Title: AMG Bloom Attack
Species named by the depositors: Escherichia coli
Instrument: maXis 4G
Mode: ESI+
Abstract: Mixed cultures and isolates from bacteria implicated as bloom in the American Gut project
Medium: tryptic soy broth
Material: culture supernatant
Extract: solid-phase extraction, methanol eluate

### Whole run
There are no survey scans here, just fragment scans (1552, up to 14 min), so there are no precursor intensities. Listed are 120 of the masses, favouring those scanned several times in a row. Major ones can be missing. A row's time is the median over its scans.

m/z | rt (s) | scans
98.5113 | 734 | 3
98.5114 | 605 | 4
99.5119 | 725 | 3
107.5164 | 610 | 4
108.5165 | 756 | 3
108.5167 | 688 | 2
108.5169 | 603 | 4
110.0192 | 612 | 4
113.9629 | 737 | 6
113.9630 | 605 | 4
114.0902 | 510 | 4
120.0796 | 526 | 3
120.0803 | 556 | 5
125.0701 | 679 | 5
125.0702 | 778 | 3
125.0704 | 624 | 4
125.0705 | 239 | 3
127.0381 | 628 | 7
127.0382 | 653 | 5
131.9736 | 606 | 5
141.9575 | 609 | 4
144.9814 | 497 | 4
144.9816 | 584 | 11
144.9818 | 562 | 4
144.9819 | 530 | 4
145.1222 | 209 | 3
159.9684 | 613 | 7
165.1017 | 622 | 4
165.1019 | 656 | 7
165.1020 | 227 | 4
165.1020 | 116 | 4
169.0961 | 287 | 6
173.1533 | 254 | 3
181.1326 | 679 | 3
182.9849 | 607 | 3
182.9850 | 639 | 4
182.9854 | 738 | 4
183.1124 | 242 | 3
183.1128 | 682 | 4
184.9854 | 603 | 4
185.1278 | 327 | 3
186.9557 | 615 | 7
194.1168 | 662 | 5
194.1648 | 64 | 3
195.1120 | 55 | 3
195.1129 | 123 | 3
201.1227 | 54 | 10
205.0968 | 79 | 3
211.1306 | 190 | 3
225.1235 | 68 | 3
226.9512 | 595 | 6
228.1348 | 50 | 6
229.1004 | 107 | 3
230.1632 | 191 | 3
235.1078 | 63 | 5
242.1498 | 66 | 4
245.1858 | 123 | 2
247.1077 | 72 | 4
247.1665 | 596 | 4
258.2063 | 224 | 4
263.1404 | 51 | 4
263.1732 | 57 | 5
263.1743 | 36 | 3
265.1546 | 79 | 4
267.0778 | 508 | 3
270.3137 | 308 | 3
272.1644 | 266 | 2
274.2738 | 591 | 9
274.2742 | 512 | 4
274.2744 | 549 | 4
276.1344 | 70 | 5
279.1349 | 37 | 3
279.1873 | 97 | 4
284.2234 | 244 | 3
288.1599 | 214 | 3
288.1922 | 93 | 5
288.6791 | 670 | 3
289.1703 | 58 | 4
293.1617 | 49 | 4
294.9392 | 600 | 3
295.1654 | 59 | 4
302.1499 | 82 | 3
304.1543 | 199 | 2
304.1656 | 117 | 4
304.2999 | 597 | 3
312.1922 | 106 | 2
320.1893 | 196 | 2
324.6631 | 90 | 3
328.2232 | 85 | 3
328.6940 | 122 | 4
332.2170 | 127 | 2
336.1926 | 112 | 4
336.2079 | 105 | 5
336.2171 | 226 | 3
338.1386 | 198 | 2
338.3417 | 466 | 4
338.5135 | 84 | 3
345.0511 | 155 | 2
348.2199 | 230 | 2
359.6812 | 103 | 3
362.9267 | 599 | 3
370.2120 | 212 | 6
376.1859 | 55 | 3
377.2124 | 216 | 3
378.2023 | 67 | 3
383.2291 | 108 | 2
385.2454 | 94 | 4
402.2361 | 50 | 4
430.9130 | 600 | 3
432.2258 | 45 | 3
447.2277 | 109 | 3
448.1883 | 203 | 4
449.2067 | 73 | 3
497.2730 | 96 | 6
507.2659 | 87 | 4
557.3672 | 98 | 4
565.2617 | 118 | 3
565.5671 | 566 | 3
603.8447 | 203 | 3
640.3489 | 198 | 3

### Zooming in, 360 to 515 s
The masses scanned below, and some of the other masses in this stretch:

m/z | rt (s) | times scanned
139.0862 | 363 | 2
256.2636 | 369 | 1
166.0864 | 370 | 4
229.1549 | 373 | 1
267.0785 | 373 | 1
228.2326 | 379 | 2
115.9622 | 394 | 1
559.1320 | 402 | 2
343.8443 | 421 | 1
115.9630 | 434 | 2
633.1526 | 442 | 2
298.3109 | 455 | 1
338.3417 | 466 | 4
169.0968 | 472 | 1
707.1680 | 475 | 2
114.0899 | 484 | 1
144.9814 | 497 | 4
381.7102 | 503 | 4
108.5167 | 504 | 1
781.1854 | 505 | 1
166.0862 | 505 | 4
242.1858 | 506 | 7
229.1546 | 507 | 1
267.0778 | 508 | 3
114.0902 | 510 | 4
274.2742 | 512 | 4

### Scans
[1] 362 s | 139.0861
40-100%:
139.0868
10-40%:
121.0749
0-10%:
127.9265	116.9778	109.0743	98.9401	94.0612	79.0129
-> C7H11N2O+; most likely C7H10N2O as [M+H]+. No structure assigned. Confidence 0.93.
Possible structures for C7H10N2O [M+H]+ (probability): 3-(2-methyl-1H-imidazol-5-yl)prop-2-en-1-ol, Cc1ncc(C=CCO)[nH]1 (0.06) | (3,5-diaminophenyl)methanol, Nc1cc(N)cc(CO)c1 (0.05) | CCc1cncc(CO)n1 (in silico) (0.03) | something else (0.86)

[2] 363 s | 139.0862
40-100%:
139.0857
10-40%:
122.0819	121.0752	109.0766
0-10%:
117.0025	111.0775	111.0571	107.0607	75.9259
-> Assigned ions: 121.0752 C7H9N2+, 109.0766 C6H9N2+. Ion formula C7H11N2O+; adduct and structure open. Confidence 0.97.

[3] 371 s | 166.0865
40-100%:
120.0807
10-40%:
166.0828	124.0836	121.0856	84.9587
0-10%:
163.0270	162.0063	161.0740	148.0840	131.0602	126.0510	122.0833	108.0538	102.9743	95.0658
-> C9H12NO2+; most likely C9H11NO2 as [M+H]+. No structure assigned. Confidence 0.91.

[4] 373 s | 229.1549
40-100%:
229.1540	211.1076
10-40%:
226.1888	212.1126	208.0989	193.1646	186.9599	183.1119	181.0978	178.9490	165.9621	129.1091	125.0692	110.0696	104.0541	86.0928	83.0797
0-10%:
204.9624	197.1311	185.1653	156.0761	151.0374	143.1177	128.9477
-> Tentative composition C11H21N2O3+. The call may need more than this one scan. Much of the strong signal is not assigned to this ion.

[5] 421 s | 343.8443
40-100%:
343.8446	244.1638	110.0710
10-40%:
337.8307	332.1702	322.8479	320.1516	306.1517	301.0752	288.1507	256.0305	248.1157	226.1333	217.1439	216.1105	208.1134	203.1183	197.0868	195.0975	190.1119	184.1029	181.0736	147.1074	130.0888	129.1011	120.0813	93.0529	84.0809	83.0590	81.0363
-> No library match. No confident formula. Fragments with one fitting formula: 120.0813 C8H10N+, 84.0809 C5H10N+. Commonly read as 120.0813 (phenylalanine immonium), 84.0809 (lysine or pipecolate immonium), though other structures fit.

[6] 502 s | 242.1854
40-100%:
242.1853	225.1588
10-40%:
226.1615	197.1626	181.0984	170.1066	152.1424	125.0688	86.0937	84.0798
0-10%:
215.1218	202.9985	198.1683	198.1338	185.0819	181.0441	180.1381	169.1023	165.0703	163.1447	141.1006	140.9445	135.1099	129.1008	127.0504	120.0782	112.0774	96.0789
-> Tentative composition C12H24N3O2+. A better scan would help confirm this. Confidence 0.82.

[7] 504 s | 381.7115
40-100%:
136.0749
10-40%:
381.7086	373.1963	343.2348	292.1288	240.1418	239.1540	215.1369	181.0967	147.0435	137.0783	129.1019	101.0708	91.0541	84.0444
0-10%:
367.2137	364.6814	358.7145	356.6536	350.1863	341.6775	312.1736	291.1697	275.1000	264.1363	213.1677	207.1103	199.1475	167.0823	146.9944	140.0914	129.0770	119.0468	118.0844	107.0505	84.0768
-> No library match. No confident formula. Fragments with one fitting formula: 101.0708 C4H9N2O+, 91.0541 C7H7+, 84.0444 C4H6NO+. Commonly read as 91.0541 (benzyl or tropylium), though other structures fit.

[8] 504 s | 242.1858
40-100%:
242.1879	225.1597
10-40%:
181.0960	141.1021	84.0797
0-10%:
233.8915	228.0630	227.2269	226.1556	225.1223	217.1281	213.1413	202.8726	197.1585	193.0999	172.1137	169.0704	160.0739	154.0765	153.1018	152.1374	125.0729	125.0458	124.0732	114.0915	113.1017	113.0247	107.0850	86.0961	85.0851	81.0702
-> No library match. Ranked ion formulas (unconfirmed): C12H24N3O2+ 0.94. The first would be C12H23N3O2 as [M+H]+. Fragments with one fitting formula: 141.1021 C7H13N2O+, 114.0915 C6H12NO+, 86.0961 C5H12N+, 84.0797 C5H10N+, 81.0702 C6H9+. Commonly read as 84.0797 (lysine or pipecolate immonium), though other structures fit.

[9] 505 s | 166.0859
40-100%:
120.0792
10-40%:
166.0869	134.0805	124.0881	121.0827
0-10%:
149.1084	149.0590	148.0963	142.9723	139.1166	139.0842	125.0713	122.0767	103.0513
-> Ion formula C9H12NO2+; adduct and structure open.

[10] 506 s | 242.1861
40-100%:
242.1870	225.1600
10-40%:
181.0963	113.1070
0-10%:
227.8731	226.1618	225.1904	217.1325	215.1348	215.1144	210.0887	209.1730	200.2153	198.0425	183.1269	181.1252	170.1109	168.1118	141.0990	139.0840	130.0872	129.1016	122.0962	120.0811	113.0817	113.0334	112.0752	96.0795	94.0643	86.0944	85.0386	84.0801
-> Assigned product ions: 225.1600 C12H21N2O2+, 113.1070 C6H13N2+. C12H24N3O2+; most likely C12H23N3O2 as [M+H]+. No structure assigned. Confidence 0.84.

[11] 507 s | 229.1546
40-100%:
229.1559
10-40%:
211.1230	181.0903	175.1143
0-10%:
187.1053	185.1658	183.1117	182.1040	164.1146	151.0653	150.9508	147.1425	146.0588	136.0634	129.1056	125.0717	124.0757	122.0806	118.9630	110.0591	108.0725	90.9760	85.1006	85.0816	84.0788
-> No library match. No confident formula. Neutral losses: C2H6O to 183.1117. Fragments with one fitting formula: 124.0757 C7H10NO+, 122.0806 C4H12NO3+, 85.1006 C6H13+.

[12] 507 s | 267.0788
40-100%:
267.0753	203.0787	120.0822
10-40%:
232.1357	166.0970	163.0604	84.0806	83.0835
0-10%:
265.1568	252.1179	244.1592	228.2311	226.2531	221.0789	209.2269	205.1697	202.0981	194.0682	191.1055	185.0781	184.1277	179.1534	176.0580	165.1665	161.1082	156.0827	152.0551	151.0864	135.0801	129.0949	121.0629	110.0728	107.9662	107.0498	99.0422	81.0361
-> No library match. No confident formula. Fragments with one fitting formula: 107.0498 C7H7O+, 84.0806 C5H10N+. Commonly read as 84.0806 (lysine or pipecolate immonium), though other structures fit.

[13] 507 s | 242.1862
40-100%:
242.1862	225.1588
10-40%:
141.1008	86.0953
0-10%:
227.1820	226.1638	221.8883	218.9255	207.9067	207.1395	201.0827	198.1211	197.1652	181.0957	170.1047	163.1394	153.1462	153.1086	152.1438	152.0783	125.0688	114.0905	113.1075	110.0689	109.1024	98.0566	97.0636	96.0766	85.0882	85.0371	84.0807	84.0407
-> Assigned ions: 225.1588 C12H21N2O2+, 141.1008 C7H13N2O+. C12H24N3O2+; most likely C12H23N3O2 as [M+H]+. No structure assigned. Confidence 0.79.

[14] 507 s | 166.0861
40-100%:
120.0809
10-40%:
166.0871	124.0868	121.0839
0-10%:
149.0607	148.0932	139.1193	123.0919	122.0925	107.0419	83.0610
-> C9H12NO2+; most likely C9H11NO2 as [M+H]+. No structure assigned. A better scan would help confirm this. Confidence 0.89.
Possible structures (probability): Phenylalanine, NC(Cc1ccccc1)C(=O)O as [M+H]+ (0.19) | Cinnamic acid, O=C(O)C=Cc1ccccc1 as [M+NH4]+ (0.11) | something else (0.70)

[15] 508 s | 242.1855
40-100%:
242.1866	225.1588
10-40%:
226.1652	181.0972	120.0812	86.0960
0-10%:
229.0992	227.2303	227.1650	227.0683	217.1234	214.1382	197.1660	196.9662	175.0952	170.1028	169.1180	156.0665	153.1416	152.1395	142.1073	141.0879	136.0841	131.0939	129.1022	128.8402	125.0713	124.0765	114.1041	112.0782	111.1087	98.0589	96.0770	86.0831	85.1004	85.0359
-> C12H24N3O2+; most likely C12H23N3O2 as [M+H]+. No structure assigned. A better scan would help confirm this. Confidence 0.81.

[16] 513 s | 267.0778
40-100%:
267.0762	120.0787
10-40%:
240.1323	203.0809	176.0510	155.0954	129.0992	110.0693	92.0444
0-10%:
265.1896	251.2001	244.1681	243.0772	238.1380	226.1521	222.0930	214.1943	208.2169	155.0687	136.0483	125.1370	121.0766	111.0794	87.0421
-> Fragments: 176.0510 C8H11NNaS+, 120.0787 C6H11NNa+. Tentative composition C10H16N2NaO3S+.

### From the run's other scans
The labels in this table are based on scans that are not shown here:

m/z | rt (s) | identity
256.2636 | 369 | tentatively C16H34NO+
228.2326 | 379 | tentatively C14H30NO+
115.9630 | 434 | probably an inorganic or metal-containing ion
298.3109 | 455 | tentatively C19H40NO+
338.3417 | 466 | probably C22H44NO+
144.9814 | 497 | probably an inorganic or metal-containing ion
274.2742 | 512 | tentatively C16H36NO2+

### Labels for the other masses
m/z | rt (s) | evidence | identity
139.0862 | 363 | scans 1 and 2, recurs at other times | probably C7H10N2O [M+H]+ (perhaps background, or a peak's tail)
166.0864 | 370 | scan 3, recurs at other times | probably C9H11NO2 [M+H]+ (perhaps background, or a peak's tail)
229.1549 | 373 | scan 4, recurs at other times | tentatively C11H21N2O3+ (the spectrum may be mixed) (perhaps background, or a peak's tail)
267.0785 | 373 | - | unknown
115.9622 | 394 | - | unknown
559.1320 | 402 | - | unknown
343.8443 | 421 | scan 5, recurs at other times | unknown (perhaps background, or a peak's tail)
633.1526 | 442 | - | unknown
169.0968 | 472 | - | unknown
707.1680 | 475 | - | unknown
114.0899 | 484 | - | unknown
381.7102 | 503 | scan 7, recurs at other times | unknown (perhaps background, or a peak's tail)
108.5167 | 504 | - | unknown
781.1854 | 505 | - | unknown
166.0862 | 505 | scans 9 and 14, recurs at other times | probably C9H11NO2 [M+H]+ (perhaps background, or a peak's tail)
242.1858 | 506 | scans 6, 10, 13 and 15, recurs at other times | probably C12H23N3O2 [M+H]+ (perhaps background, or a peak's tail)
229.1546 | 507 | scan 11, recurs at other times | unknown (perhaps background, or a peak's tail)
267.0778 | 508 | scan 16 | tentatively C10H16N2NaO3S+
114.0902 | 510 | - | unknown